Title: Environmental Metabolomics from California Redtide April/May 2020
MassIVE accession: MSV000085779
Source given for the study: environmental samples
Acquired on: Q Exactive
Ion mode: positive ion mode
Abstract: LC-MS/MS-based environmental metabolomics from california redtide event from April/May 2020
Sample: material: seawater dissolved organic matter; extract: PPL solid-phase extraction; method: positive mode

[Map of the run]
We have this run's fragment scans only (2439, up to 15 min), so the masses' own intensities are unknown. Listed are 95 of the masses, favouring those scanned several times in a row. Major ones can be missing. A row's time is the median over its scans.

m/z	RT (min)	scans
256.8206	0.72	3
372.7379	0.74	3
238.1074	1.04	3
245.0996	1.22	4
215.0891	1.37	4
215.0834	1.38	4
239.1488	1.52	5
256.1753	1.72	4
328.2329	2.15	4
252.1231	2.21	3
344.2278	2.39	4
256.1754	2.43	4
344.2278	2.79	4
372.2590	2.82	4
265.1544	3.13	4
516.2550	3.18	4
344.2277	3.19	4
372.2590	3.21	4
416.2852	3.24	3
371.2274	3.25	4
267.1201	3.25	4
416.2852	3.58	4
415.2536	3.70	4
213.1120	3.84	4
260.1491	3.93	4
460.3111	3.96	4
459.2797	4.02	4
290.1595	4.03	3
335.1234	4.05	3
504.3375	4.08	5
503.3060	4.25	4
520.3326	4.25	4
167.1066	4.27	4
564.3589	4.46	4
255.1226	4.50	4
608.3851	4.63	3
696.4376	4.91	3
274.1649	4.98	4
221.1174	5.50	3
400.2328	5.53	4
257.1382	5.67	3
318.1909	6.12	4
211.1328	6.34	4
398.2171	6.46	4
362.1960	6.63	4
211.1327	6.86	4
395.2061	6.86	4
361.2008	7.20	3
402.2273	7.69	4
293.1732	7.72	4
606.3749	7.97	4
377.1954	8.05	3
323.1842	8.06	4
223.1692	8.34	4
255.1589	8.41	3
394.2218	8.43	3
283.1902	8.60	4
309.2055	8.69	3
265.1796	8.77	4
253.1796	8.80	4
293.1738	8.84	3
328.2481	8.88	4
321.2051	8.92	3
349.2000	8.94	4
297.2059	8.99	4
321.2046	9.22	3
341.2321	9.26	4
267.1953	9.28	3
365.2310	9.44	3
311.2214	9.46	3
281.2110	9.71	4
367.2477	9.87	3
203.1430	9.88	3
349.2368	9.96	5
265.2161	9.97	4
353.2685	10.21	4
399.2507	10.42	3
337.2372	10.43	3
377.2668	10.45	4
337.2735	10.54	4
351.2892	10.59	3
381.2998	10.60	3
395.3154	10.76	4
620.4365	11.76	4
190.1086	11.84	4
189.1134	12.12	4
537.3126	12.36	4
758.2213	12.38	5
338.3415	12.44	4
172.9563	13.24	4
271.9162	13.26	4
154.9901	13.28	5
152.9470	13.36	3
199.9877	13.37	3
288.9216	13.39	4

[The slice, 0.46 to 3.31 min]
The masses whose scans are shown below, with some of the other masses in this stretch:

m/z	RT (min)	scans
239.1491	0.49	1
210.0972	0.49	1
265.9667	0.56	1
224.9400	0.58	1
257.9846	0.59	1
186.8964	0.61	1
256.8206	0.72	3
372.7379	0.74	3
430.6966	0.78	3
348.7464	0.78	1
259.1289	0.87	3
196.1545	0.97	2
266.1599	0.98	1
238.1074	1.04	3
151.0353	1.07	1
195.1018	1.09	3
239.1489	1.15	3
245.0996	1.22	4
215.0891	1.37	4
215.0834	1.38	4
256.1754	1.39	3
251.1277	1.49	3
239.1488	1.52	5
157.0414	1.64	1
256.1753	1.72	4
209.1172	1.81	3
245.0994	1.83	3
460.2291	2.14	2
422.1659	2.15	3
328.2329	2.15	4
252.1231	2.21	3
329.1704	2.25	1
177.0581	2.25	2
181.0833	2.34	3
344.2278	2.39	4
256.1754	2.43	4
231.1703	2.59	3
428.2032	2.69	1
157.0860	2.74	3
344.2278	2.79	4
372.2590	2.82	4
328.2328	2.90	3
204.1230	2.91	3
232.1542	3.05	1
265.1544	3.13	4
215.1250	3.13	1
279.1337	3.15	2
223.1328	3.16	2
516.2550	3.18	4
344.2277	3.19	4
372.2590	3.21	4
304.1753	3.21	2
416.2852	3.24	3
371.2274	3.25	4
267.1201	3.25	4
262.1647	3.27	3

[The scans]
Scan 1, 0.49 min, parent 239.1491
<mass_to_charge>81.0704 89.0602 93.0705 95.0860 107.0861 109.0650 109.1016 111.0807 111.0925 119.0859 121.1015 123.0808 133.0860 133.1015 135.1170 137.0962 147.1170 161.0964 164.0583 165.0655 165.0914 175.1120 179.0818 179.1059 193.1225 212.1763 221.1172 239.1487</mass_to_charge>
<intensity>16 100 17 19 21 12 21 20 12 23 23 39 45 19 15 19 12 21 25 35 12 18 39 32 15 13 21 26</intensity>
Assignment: Small ions: 89.0602 C4H9O2+. Often a marker: 89.0602 (polyethylene glycol unit); isomers are possible. Ranked ion formulas (unconfirmed): C10H23O6+ 0.42.

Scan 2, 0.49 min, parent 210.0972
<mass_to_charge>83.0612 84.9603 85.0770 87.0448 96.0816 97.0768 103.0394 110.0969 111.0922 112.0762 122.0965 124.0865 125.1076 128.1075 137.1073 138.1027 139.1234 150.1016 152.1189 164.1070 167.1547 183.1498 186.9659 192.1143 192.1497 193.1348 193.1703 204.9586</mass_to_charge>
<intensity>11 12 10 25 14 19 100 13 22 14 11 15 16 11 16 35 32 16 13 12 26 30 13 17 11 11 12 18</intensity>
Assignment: Small ions: 139.1234 C8H15N2+, 138.1027 C7H12N3+, 112.0762 C6H10NO+, 111.0922 C6H11N2+, 110.0969 C7H12N+, 103.0394 C4H7O3+.

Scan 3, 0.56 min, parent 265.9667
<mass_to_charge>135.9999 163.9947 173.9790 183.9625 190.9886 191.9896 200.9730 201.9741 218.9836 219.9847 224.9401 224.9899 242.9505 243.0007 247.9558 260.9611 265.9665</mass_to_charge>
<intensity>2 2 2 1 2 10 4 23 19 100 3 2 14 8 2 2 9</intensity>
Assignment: Likely inorganic or metal-containing ion. Estimated probability 0.80.

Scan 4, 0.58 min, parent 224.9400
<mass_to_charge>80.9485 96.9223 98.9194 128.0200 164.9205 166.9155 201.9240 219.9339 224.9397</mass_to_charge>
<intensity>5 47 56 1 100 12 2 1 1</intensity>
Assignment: Likely inorganic or metal-containing ion. Estimated probability 0.80.

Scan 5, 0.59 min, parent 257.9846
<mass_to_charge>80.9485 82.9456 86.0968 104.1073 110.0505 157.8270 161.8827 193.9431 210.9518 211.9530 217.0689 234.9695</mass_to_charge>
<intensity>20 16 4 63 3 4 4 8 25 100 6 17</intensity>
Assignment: Likely inorganic or metal-containing ion. Estimated probability 0.80.

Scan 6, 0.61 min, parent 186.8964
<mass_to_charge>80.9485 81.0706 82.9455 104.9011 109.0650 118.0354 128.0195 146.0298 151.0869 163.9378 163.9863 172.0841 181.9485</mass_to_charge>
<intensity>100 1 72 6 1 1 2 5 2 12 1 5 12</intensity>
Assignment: Likely inorganic or metal-containing ion. Estimated probability 0.65.

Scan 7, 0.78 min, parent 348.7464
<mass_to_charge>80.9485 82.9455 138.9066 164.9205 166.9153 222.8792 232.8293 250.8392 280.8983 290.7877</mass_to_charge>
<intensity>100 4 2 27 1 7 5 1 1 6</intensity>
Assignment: Likely inorganic or metal-containing ion. Estimated probability 0.80.

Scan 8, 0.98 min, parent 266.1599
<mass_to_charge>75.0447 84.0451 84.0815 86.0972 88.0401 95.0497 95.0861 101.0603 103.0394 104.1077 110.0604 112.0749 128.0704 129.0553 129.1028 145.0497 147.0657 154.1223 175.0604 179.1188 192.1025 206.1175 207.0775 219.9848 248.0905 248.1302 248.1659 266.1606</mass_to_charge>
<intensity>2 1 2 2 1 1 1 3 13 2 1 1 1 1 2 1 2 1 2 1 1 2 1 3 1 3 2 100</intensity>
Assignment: Best ion formula, uncertain: C11H24NO6+. The call may need more than this one scan. Estimated probability 0.64.
Peaks:
m/z 75.0447 C3H7O2+
m/z 84.0451 C4H6NO+
m/z 84.0815 C5H10N+
m/z 86.0972 C5H12N+
m/z 88.0401 C3H6NO2+
m/z 95.0497 C6H7O+
m/z 95.0861 C7H11+
m/z 101.0603 C5H9O2+
m/z 103.0394 C4H7O3+
m/z 104.1077 C5H14NO+
m/z 110.0604 C6H8NO+
m/z 128.0704 C6H10NO2+
m/z 129.0553 C6H9O3+
m/z 145.0497 C6H9O4+
m/z 147.0657 C6H11O4+
m/z 154.1223 C9H16NO+
m/z 266.1606 precursor

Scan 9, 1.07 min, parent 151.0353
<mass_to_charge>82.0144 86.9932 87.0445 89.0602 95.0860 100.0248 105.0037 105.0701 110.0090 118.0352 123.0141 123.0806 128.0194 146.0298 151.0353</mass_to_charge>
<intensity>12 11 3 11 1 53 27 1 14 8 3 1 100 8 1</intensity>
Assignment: Probably not a sample metabolite as such: magnesium adduct ion, MgC5H7N2O2+. Estimated probability 0.79.

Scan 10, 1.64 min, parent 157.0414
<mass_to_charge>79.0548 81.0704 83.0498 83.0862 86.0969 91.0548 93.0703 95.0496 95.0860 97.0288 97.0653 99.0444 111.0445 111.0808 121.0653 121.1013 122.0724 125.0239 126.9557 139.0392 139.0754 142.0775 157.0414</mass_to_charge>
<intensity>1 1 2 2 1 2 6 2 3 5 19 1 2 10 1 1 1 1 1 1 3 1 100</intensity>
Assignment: Small ions: 121.0653 C8H9O+, 97.0653 C6H9O+, 95.0496 C6H7O+, 93.0703 C7H9+, 91.0548 C7H7+, 83.0498 C5H7O+, 79.0548 C6H7+.

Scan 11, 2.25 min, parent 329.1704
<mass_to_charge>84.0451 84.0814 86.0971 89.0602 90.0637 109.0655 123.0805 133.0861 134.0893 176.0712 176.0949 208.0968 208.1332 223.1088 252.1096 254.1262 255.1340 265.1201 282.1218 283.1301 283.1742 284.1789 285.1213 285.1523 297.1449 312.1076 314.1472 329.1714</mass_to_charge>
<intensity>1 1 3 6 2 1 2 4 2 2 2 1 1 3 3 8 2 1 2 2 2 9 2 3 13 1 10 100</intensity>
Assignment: Mass differences fit CH4O to 297.1449, C2H6O to 283.1301. Small ions: 109.0655 C7H9O+, 89.0602 C4H9O2+, 86.0971 C5H12N+, 84.0814 C5H10N+, 84.0451 C4H6NO+. Often a marker: 89.0602 (polyethylene glycol unit), 86.0971 (leucine or isoleucine immonium); isomers are possible.

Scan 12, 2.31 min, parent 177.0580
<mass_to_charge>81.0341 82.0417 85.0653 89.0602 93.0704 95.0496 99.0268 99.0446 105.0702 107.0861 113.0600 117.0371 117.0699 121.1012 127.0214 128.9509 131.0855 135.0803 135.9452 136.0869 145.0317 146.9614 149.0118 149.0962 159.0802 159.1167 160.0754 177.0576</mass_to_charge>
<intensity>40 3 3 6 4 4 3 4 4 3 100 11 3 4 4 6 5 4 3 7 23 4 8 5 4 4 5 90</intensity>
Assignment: Mass differences fit CH4O to 145.0317, C2H4O2 to 117.0371. Ranked ion formulas (unconfirmed): C7H13O3S+ 0.90. Assuming C7H13O3S+: assigned ions: 145.0317 C6H9O2S+, 117.0371 C5H9OS+, 113.0600 C6H9O2+, 89.0602 C4H9O2+, 81.0341 C5H5O+.

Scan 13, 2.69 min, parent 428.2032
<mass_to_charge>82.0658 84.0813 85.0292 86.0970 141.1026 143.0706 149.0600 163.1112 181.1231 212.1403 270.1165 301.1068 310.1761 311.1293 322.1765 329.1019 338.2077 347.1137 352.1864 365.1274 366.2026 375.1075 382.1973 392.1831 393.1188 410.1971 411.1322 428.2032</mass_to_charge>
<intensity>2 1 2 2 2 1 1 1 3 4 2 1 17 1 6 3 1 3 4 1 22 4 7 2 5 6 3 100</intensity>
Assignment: Small ions: 143.0706 C7H11O3+, 141.1026 C7H13N2O+, 86.0970 C5H12N+, 84.0813 C5H10N+, 82.0658 C5H8N+. Ranked ion formulas (unconfirmed): C19H30N3O8+ 0.28.

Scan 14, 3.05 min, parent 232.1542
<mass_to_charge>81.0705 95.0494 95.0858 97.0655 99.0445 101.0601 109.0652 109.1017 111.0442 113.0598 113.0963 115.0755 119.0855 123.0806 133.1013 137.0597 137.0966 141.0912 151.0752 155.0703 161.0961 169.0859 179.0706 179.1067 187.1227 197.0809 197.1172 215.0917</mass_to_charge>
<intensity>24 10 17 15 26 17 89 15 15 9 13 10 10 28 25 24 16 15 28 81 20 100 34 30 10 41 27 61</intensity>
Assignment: C11H22NO4+; most likely C11H18O4 as [M+NH4]+. No structure assigned. Estimated probability 0.86.
Peaks:
m/z 81.0705 C6H9+
m/z 95.0494 C6H7O+
m/z 95.0858 C7H11+
m/z 97.0655 C6H9O+
m/z 99.0445 C5H7O2+
m/z 101.0601 C5H9O2+
m/z 109.0652 C7H9O+
m/z 109.1017 C8H13+
m/z 111.0442 C6H7O2+
m/z 113.0598 C6H9O2+
m/z 113.0963 C7H13O+
m/z 115.0755 C6H11O2+
m/z 119.0855 C9H11+
m/z 137.0597 C8H9O2+
m/z 141.0912 C8H13O2+
m/z 151.0752 C9H11O2+
m/z 155.0703 C8H11O3+
m/z 161.0961 C11H13O+
m/z 169.0859 C9H13O3+
m/z 179.1067 C11H15O2+
m/z 197.1172 C11H17O3+

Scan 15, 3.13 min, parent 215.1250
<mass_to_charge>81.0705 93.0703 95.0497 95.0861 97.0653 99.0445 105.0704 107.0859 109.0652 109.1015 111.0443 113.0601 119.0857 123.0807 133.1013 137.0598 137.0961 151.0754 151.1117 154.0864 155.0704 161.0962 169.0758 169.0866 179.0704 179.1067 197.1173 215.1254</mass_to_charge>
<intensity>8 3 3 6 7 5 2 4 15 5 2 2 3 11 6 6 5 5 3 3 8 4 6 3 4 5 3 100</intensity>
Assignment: Small ions: 155.0704 C8H11O3+, 154.0864 C8H12NO2+.

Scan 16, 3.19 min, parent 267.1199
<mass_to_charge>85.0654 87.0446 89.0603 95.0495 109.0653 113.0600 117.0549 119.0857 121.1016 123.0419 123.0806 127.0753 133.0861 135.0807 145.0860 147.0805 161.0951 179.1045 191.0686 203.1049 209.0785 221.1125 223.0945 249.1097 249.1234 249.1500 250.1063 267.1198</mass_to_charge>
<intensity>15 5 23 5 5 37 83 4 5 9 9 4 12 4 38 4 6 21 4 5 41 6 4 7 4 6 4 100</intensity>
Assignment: C12H20NaO5+; most likely C12H20O5 as [M+Na]+. No structure assigned. This scan alone may not settle the call. Estimated probability 0.83.
Peaks:
m/z 85.0654 C5H9O+
m/z 87.0446 C4H7O2+
m/z 89.0603 C4H9O2+
m/z 95.0495 C6H7O+
m/z 109.0653 C7H9O+
m/z 113.0600 C6H9O2+
m/z 117.0549 C5H9O3+
m/z 119.0857 C9H11+
m/z 123.0419 C5H8NaO2+
m/z 127.0753 C7H11O2+
m/z 147.0805 C10H11O+
m/z 161.0951 C9H14NaO+
m/z 179.1045 C9H16NaO2+
m/z 191.0686 C9H12NaO3+
m/z 203.1049 C11H16NaO2+
m/z 209.0785 C9H14NaO4+
m/z 223.0945 C10H16NaO4+
m/z 249.1097 C12H18NaO4+
m/z 267.1198 precursor

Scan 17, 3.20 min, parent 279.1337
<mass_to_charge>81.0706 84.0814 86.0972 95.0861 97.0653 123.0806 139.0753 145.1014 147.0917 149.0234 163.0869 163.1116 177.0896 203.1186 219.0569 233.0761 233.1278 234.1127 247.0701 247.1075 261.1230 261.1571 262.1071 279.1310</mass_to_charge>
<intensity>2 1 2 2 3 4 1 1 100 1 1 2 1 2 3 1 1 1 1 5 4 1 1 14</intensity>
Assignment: [M+H]+ of C14H18N2O4, probably alpha-ribazole, Cc1cc2ncn(C3OC(CO)C(O)C3O)c2cc1C. Estimated probability 0.80. Likely class: Nucleoside and nucleotide analogues.
Peaks:
m/z 147.0917 C9H11N2+ (*n1cnc2cc(C)c(C)cc21)
m/z 247.1075 C13H15N2O3+
Possible structures for C14H18N2O4 [M+H]+ (probability):
alpha-ribazole, Cc1cc2ncn(C3OC(CO)C(O)C3O)c2cc1C, p=80%
other, p=20%

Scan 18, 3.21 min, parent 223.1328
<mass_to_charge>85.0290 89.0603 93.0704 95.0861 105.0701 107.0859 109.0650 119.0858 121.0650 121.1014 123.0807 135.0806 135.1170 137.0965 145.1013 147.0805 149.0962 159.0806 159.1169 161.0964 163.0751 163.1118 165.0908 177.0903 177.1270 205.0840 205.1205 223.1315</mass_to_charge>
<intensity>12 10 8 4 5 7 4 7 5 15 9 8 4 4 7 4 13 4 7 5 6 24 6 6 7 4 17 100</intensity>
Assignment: Mass differences fit CH2O2 to 177.1270, C2H4O2 to 163.1118, CH2O2 + H2O to 159.1169. Small ions: 163.1118 C11H15O+, 159.1169 C12H15+, 147.0805 C10H11O+, 135.1170 C10H15+, 121.0650 C8H9O+, 119.0858 C9H11+, 109.0650 C7H9O+, 107.0859 C8H11+, 105.0701 C8H9+, 95.0861 C7H11+, 93.0704 C7H9+, 89.0603 C4H9O2+, 85.0290 C4H5O2+. Often a marker: 89.0603 (polyethylene glycol unit); isomers are possible.

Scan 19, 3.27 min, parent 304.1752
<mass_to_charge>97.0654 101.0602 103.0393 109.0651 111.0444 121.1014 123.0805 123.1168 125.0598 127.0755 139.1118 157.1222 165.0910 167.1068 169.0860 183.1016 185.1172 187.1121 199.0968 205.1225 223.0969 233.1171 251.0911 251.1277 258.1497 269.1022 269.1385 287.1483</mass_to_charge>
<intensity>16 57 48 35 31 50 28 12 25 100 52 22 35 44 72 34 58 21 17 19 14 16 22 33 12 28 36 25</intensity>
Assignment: Composition C14H26NO6+; not identified further. Estimated probability 1.00.
Peaks:
m/z 97.0654 C6H9O+
m/z 101.0602 C5H9O2+
m/z 103.0393 C4H7O3+
m/z 109.0651 C7H9O+
m/z 111.0444 C6H7O2+
m/z 123.1168 C9H15+
m/z 125.0598 C7H9O2+
m/z 127.0755 C7H11O2+
m/z 139.1118 C9H15O+
m/z 157.1222 C9H17O2+
m/z 165.0910 C10H13O2+
m/z 167.1068 C10H15O2+
m/z 169.0860 C9H13O3+
m/z 183.1016 C10H15O3+
m/z 185.1172 C10H17O3+
m/z 187.1121 C13H15O+
m/z 199.0968 C10H15O4+
m/z 205.1225 C13H17O2+
m/z 223.0969 C12H15O4+
m/z 233.1171 C14H17O3+
m/z 251.1277 C14H19O4+
m/z 269.1385 C14H21O5+

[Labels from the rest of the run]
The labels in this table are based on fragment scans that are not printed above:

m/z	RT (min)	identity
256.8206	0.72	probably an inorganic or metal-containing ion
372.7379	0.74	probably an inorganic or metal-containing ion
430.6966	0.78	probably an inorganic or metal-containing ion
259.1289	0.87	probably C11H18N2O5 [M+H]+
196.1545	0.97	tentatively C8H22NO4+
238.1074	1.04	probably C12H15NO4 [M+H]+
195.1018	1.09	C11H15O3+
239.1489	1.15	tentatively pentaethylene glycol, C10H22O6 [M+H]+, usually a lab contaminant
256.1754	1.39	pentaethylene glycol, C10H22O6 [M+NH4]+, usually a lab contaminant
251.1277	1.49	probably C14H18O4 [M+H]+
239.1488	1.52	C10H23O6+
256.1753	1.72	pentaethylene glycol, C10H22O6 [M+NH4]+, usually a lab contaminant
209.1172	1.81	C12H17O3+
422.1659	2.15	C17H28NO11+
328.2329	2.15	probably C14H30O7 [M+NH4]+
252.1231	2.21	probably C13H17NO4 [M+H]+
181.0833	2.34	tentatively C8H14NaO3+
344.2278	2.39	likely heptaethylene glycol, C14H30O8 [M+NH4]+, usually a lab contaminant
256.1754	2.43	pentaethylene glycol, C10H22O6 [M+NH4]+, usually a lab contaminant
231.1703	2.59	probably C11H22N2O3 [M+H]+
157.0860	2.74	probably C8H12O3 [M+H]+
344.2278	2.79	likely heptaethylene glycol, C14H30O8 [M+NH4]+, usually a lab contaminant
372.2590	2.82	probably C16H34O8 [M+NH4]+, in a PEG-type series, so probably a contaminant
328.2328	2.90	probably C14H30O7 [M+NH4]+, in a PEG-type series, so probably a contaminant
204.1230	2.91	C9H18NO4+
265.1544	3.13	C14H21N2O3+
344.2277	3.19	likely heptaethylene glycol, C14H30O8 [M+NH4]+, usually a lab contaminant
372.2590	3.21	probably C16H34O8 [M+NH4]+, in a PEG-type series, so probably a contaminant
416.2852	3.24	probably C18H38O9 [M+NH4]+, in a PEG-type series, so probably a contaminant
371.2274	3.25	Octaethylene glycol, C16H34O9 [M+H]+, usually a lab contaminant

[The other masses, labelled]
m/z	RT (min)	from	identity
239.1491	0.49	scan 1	unknown
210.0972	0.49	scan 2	unknown
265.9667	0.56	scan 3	probably an inorganic or metal-containing ion
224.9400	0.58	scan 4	probably an inorganic or metal-containing ion
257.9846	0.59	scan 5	probably an inorganic or metal-containing ion
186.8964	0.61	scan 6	probably an inorganic or metal-containing ion
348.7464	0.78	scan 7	probably an inorganic or metal-containing ion
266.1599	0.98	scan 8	tentatively C11H24NO6+
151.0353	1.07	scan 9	probably a magnesium adduct ion
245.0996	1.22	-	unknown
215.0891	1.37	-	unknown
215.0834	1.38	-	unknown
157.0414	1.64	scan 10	unknown
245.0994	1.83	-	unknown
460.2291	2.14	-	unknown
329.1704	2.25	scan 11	unknown
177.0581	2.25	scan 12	unknown
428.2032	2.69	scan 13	unknown
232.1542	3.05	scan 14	probably C11H18O4 [M+NH4]+
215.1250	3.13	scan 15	unknown
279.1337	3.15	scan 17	likely alpha-ribazole, C14H18N2O4 [M+H]+
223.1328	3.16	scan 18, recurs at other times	unknown (perhaps background, or a peak's tail)
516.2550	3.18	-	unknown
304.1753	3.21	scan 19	C14H26NO6+
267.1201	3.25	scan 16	probably C12H20O5 [M+Na]+
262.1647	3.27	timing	probably [M+NH4]+ of the molecule that gives 267.1201 (C12H20O5)

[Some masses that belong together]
- At 3.25 min, 2 masses probably come from one molecule, C12H20O5: 267.1201 [M+Na]+ and 262.1647 [M+NH4]+.